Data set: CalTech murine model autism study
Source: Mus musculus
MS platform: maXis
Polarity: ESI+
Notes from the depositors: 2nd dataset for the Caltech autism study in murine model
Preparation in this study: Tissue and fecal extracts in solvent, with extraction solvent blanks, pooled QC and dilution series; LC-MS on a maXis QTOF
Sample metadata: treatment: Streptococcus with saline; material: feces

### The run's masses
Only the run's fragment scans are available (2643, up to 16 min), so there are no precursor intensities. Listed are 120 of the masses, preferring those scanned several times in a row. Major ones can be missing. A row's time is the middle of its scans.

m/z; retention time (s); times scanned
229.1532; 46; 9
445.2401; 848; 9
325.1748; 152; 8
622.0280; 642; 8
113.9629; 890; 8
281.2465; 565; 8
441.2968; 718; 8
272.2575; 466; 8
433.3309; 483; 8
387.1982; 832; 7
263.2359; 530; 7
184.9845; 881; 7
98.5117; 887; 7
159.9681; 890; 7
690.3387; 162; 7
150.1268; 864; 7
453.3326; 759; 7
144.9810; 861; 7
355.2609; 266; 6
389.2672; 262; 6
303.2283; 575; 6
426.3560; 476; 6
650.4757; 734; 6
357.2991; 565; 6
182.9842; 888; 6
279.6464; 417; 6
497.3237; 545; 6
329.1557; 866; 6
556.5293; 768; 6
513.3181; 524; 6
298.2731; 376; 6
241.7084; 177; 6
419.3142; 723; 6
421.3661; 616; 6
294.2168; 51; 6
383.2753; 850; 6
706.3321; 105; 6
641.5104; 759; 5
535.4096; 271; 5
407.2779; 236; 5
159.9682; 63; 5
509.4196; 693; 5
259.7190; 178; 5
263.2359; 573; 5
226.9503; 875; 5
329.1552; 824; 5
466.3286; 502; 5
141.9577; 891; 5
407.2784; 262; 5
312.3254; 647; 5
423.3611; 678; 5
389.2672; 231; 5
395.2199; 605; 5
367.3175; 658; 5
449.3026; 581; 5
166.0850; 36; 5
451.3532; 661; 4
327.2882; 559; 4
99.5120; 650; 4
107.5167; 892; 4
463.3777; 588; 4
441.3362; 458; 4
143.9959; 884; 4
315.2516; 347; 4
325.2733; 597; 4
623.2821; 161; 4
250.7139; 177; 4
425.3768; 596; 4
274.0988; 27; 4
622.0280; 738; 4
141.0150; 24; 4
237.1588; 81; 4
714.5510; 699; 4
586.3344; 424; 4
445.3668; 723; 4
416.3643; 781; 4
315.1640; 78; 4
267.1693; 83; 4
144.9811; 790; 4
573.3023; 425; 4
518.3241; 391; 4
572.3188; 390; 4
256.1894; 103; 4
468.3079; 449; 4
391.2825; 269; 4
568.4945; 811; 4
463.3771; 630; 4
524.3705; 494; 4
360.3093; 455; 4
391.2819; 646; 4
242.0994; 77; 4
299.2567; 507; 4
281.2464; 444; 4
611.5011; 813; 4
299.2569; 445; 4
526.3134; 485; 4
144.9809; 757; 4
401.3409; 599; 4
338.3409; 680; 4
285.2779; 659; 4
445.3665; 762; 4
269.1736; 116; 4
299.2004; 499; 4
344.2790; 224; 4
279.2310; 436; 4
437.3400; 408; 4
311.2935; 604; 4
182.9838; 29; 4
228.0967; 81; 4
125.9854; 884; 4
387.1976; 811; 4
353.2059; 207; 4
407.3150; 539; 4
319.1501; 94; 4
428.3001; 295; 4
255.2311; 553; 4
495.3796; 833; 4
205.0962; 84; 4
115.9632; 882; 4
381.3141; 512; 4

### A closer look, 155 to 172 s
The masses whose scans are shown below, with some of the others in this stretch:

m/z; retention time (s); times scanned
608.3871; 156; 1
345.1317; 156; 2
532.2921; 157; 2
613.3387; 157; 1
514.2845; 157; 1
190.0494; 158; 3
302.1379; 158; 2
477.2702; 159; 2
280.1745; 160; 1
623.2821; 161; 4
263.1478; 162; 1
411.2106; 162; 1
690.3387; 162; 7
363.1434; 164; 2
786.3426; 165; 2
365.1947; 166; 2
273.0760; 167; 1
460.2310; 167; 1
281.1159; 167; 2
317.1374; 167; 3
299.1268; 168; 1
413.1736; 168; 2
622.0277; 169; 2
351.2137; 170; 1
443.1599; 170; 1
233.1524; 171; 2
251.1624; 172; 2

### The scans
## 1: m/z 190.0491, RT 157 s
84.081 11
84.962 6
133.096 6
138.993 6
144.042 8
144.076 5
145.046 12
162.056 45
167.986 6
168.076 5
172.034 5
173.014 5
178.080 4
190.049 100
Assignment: Composition C10H8NO3+; not identified further. A better scan would help confirm this.

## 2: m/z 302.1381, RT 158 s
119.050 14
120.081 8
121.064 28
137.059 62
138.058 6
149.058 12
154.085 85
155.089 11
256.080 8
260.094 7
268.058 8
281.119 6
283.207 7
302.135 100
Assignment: By mass alone: 120.081 C8H10N+. No confident formula. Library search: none.

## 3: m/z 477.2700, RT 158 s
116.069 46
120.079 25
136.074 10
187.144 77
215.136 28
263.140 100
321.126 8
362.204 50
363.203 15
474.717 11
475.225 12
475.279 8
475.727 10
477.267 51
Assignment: Best ion formula, uncertain: C24H37N4O6+. A better scan would help confirm this.
Fragment ions:
116.069: C5H10NO2+
187.144: C9H19N2O2+
362.204: C19H28N3O4+
363.203: C23H27N2O2+
477.267: precursor

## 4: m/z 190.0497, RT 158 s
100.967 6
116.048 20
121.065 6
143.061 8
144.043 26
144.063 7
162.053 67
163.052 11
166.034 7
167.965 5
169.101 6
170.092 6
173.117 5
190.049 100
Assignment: Composition C10H8NO3+; not identified further. A better scan would help confirm this.

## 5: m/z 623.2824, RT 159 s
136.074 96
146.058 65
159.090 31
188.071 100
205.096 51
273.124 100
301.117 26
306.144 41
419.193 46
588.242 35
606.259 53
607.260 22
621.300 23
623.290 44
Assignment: Best ion formula, uncertain: C31H39N6O8+. A better scan would help confirm this.
Fragment ions:
136.074: C8H10NO+
146.058: C7H6N4+•
159.090: C10H11N2+
188.071: C11H10NO2+
205.096: C11H13N2O2+
273.124: C18H15N3+•
306.144: C15H20N3O4+
588.242: C31H34N5O7+

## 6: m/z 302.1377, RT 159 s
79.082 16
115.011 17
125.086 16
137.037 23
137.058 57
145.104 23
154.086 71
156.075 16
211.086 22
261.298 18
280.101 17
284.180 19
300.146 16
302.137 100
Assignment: Likely formula C17H19NO4 ([M+H]+, ion C17H20NO4+). Much of the strong signal is not assigned to this ion.

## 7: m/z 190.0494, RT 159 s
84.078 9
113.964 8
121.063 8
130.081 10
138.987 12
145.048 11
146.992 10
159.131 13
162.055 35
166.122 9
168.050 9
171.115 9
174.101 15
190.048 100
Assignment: Likely formula C10H7NO3 ([M+H]+, ion C10H8NO3+).

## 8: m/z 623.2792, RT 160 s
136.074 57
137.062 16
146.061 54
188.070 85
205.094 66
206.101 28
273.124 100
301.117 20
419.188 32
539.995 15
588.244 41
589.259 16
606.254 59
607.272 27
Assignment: Best ion formula, uncertain: C31H39N6O8+. A better scan would help confirm this.
Fragment ions:
136.074: C8H10NO+
188.070: C11H10NO2+
206.101: C8H16NO5+
273.124: C18H15N3+•
419.188: C15H27N6O8+
588.244: C31H34N5O7+
606.254: C31H36N5O8+

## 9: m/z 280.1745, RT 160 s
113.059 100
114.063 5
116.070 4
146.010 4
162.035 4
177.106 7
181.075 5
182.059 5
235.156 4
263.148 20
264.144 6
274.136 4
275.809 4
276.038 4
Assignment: Likely formula C12H22O6 ([M+NH4]+, ion C12H26NO6+). A better scan would help confirm this.
Possible structures for C12H22O6 [M+NH4]+ (probability):
C=C(C)C(=O)OCCOCCOCCOCCO 0.14
CC=CC(=O)OCCOCCOCCOCCO 0.08
O=C(OCCOCCOCCOCCO)C1CC1 (in silico) 0.04
CC(=O)CCCC(=O)OCCOCCOCCO (in silico) 0.03
not listed 0.71
Fragment ions:
113.059: C6H9O2+
263.148: C12H23O6+
264.144: C11H22NO6+

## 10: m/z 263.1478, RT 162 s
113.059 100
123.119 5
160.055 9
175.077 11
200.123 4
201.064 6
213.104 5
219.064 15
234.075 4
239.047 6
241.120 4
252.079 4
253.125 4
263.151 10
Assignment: Elutes with scan 9, and the two masses fit one molecule, C12H22O6, as [M+NH4]+ there and [M+H]+ here. That would make the ion C12H23O6+.
Fragment ions:
113.059: C6H9O2+

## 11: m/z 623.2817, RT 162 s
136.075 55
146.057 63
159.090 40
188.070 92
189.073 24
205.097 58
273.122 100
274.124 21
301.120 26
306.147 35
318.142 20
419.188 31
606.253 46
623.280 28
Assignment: Best ion formula, uncertain: C31H39N6O8+. A better scan would help confirm this.
Fragment ions:
136.075: C8H10NO+
159.090: C10H11N2+
188.070: C11H10NO2+
205.097: C11H13N2O2+
273.122: C15H17N2O3+
306.147: C20H20NO2+
606.253: C31H36N5O8+
623.280: precursor

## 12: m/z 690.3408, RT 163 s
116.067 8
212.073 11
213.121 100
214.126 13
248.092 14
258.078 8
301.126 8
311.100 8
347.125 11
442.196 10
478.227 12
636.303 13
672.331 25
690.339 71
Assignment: Best formula C33H45F2N7O7 as [M+H]+; not identified further.
Fragment ions:
672.331: C33H44F2N7O6+
690.339: precursor

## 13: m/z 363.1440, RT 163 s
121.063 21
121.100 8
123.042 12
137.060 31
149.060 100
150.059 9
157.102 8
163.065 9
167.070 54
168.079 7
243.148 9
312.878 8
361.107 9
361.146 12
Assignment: Composition C19H23O7+; not identified further. A better scan would help confirm this.
Fragment ions:
121.100: C9H13+
149.060: C9H9O2+
167.070: C9H11O3+

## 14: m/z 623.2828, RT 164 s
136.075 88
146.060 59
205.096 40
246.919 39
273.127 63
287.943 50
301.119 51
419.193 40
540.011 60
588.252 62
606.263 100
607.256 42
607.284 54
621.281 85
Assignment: Best ion formula, uncertain: C31H39N6O8+. A better scan would help confirm this.

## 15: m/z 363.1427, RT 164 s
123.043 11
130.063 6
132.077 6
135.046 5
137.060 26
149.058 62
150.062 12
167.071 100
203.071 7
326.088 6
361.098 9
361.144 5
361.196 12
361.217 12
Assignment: Likely formula C19H22O7 ([M+H]+, ion C19H23O7+).

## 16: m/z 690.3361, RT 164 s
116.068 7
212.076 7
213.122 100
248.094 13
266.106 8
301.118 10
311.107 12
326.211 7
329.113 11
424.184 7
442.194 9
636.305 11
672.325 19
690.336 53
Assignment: Best ion formula, uncertain: C38H48N3O9+.
Possible structures for C38H47N3O9 [M+H]+ (probability):
O=C(NCCO)C1CCCN1C(=O)C12CC3OC(=O)C1N(Cc1ccc(C=CC4CCC5OC5C4)cc1)OC2C1OC(C2CC2)(C2CC2)OC31 0.14
O=C(NCCO)C1CCCN1C(=O)C12CC3OC(=O)C1N(Cc1cccc(C=CC4CCC5OC5C4)c1)OC2C1OC(C2CC2)(C2CC2)OC31 0.08
not listed 0.78
Fragment ions:
212.076: C6H14NO7+
213.122: C10H17N2O3+
248.094: C16H12N2O+•
301.118: C16H17N2O4+
326.211: C21H28NO2+
329.113: C17H17N2O5+
424.184: C23H26N3O5+
442.194: C23H28N3O6+
636.305: C38H42N3O6+
672.325: C38H46N3O8+
690.336: precursor

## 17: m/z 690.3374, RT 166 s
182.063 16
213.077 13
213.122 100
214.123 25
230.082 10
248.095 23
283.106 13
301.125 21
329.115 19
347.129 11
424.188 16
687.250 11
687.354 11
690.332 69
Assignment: Best ion formula, uncertain: C38H48N3O9+.
Possible structures for C38H47N3O9 [M+H]+ (probability):
O=C(NCCO)C1CCCN1C(=O)C12CC3OC(=O)C1N(Cc1ccc(C=CC4CCC5OC5C4)cc1)OC2C1OC(C2CC2)(C2CC2)OC31 0.15
O=C(NCCO)C1CCCN1C(=O)C12CC3OC(=O)C1N(Cc1cccc(C=CC4CCC5OC5C4)c1)OC2C1OC(C2CC2)(C2CC2)OC31 0.04
O=C(NCCO)C1CCCN1C(=O)C12CC3OC(=O)C1N(Cc1ccccc1C=CC1CCC4OC4C1)OC2C1OC(C2CC2)(C2CC2)OC31 0.04
not listed 0.77
Fragment ions:
213.077: C13H11NO2+•
213.122: C10H17N2O3+
283.106: C16H15N2O3+
329.115: C22H17O3+
424.188: C28H26NO3+
690.332: precursor

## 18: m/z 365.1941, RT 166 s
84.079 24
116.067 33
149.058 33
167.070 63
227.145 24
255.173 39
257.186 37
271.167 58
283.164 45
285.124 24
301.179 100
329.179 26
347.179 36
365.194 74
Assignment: Likely formula C20H28O6 ([M+H]+, ion C20H29O6+).

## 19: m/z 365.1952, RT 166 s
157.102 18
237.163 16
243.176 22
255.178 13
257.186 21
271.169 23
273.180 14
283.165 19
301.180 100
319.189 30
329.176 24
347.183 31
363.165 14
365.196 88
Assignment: Composition C20H29O6+; not identified further.

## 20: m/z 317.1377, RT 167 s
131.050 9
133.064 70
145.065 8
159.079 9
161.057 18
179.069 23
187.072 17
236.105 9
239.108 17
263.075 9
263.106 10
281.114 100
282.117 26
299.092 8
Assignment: Best ion formula, uncertain: C18H21O5+. A better scan would help confirm this.

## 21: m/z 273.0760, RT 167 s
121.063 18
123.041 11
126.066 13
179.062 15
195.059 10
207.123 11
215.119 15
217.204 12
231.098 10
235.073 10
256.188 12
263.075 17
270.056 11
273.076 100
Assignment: Best ion formula, uncertain: C15H13O5+. A better scan would help confirm this. Much of the strong signal is not assigned to this ion.

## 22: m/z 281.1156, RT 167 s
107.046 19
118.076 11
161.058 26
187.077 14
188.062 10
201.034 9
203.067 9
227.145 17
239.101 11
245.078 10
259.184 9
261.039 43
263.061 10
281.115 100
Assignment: Composition C18H17O3+; not identified further. A better scan would help confirm this. Much of the strong signal is not assigned to this ion.

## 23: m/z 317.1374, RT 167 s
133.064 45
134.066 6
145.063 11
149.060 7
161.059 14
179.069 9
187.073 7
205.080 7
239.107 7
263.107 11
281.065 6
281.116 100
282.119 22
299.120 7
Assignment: Likely formula C18H20O5 ([M+H]+, ion C18H21O5+).
Fragment ions:
133.064: C9H9O+
145.063: C10H9O+
149.060: C9H9O2+
161.059: C10H9O2+
179.069: C10H11O3+
239.107: C16H15O2+
281.116: C18H17O3+

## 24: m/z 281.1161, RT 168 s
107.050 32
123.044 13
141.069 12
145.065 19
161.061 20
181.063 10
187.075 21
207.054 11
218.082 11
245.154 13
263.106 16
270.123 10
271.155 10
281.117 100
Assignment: Best ion formula, uncertain: C18H17O3+.

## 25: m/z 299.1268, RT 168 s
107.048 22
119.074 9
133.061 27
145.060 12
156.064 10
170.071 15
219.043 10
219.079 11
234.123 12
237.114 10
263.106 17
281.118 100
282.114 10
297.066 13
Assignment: Comes out with scan 23, and the two masses fit one molecule, C18H20O5, as [M+H]+ there and [M+H-H2O]+ here. So this ion is probably C18H19O4+.

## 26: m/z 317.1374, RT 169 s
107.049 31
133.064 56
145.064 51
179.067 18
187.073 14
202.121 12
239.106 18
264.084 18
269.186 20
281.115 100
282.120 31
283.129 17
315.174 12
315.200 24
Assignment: Neutral losses: 2 H2O to 281.115. No confident formula. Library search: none.

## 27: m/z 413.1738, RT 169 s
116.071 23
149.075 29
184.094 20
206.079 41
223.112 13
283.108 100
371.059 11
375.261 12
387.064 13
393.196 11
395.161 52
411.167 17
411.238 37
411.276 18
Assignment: Likely formula C19H28N2O6S ([M+H]+, ion C19H29N2O6S+). A better scan would help confirm this.
Possible structures for C19H28N2O6S [M+H]+ (probability):
CC(C)(CO)C(O)C(=O)NCCC(=O)NCCSC(=O)Cc1ccc(O)cc1 (in silico) 0.17
not listed 0.83
Fragment ions:
116.071: C5H10NO2+
206.079: C11H12NO3+
223.112: C16H15O+
283.108: C13H19N2O3S+
395.161: C19H27N2O5S+

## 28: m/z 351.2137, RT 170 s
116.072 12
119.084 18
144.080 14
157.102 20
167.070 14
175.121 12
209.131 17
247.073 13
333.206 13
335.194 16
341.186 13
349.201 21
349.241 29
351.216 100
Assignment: Best ion formula, uncertain: C20H31O5+. A better scan would help confirm this.

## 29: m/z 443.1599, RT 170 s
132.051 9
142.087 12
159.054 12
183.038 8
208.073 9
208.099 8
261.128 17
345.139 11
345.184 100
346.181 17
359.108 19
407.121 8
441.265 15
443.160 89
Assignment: Likely formula C16H31N2O8PS ([M+H]+, ion C16H32N2O8PS+). A better scan would help confirm this.
Possible structures for C16H31N2O8PS [M+H]+ (probability):
CCCCC(=O)SCCNC(=O)CCNC(=O)C(O)C(C)(C)COP(=O)(O)O (in silico) 0.10
CC(C)CC(=O)SCCNC(=O)CCNC(=O)C(O)C(C)(C)COP(=O)(O)O (in silico) 0.04
not listed 0.86
Fragment ions:
159.054: C9H7N2O+
208.073: C7H15NO4P+
208.099: C8H18NO3S+
345.184: C16H29N2O4S+
443.160: precursor

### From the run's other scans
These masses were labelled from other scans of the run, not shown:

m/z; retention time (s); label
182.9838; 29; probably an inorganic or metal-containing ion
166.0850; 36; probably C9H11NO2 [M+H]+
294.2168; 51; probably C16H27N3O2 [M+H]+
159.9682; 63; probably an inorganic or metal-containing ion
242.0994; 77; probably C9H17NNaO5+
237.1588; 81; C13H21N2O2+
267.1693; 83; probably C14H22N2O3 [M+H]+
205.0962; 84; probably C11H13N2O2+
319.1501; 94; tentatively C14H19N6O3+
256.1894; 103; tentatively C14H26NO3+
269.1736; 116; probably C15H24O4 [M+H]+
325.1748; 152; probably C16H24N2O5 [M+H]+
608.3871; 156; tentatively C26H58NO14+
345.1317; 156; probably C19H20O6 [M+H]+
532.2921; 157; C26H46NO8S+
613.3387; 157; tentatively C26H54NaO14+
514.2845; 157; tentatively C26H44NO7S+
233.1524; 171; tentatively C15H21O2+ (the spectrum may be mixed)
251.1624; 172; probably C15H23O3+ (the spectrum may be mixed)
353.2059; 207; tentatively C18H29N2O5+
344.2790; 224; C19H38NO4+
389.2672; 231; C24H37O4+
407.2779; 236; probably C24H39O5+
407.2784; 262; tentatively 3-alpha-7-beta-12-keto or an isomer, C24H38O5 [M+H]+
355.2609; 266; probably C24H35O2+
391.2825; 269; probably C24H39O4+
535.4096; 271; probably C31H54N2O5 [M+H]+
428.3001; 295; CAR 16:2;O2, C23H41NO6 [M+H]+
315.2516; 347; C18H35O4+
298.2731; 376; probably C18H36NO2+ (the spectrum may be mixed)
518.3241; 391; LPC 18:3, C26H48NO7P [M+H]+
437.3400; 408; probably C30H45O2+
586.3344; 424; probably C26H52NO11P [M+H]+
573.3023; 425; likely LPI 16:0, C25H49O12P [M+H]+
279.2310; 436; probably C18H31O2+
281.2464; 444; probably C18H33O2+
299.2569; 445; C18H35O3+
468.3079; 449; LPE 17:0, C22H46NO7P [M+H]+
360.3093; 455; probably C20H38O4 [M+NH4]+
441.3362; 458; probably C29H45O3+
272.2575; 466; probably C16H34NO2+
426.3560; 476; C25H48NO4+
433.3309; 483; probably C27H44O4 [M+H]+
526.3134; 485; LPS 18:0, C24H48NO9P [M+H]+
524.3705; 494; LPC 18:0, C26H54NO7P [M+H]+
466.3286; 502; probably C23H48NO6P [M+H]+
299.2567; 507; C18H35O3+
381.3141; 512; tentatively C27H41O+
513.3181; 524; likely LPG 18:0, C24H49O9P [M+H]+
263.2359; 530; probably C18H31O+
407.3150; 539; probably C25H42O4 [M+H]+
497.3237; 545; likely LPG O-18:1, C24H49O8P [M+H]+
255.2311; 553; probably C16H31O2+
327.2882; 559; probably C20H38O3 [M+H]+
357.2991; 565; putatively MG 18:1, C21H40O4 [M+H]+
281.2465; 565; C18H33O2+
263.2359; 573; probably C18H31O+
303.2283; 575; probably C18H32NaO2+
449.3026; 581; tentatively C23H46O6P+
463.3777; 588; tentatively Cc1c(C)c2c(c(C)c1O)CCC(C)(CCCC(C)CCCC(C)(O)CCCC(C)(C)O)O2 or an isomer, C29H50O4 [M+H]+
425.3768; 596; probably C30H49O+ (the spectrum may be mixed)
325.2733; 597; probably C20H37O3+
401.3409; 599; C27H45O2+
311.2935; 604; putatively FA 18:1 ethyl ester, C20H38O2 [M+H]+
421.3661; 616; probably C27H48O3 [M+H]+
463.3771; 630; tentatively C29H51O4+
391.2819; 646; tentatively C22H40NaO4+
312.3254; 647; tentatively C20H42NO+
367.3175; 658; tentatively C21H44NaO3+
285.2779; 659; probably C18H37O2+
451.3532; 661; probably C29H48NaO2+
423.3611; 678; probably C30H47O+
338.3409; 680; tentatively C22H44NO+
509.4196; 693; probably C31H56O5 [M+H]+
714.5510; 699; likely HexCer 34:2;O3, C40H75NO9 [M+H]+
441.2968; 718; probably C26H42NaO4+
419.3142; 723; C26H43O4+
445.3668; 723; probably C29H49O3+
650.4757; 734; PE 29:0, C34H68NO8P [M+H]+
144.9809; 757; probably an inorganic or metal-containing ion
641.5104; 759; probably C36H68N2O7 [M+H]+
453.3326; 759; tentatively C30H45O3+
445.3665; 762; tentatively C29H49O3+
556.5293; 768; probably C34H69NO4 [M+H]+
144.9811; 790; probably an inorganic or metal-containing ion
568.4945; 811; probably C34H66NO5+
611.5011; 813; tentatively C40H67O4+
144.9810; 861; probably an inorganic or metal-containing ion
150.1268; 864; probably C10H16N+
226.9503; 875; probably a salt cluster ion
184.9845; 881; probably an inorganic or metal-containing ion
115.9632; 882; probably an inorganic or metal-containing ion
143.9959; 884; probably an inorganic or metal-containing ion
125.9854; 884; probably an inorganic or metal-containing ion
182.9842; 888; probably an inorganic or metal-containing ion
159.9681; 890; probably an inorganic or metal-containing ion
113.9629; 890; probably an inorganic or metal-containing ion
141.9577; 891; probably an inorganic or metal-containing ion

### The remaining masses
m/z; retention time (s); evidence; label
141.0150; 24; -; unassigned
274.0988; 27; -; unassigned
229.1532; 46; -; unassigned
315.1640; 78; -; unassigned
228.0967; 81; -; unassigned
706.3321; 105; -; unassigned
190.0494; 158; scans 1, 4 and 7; probably C10H7NO3 [M+H]+
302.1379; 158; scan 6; probably C17H19NO4 [M+H]+ (the spectrum may be mixed)
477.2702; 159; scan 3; tentatively C24H37N4O6+
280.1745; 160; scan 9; probably C12H22O6 [M+NH4]+
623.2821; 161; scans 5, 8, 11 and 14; tentatively C31H39N6O8+
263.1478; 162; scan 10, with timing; probably [M+H]+ of the molecule that gives 280.1745 (C12H22O6)
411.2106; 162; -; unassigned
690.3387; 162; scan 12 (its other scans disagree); probably C33H45F2N7O7 [M+H]+
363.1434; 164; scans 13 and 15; probably C19H22O7 [M+H]+
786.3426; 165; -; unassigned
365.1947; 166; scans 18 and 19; probably C20H28O6 [M+H]+
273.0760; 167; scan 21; tentatively C15H13O5+ (the spectrum may be mixed)
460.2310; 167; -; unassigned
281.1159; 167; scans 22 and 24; probably C18H17O3+ (the spectrum may be mixed)
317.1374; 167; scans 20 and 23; probably C18H20O5 [M+H]+
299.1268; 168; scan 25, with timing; probably [M+H-H2O]+ of the molecule that gives 317.1374 (C18H20O5)
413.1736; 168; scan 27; probably C19H28N2O6S [M+H]+
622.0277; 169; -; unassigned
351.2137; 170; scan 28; tentatively C20H31O5+
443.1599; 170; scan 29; probably C16H31N2O8PS [M+H]+
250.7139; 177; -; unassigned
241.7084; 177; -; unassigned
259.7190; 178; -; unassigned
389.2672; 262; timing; probably [M+H-H2O]+ of the molecule that gives 407.2784 (tentatively 3-alpha-7-beta-12-keto or an isomer)
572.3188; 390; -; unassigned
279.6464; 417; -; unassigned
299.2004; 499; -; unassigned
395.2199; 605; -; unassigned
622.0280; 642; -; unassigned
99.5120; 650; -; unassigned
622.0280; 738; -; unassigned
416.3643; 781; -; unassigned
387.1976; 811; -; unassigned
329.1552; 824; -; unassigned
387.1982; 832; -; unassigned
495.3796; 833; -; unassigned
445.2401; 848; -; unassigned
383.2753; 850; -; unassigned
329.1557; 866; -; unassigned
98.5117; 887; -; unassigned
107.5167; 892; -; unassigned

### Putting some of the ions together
- At 160 s, 2 masses probably come from one molecule, C12H22O6: 280.1745 [M+NH4]+ and 263.1478 [M+H]+.
- At 167 s, 2 masses probably come from one molecule, C18H20O5: 317.1374 [M+H]+ and 299.1268 [M+H-H2O]+.
- At 262 s, 2 masses probably come from one molecule, tentatively 3-alpha-7-beta-12-keto or an isomer (C24H38O5): 407.2784 [M+H]+ and 389.2672 [M+H-H2O]+.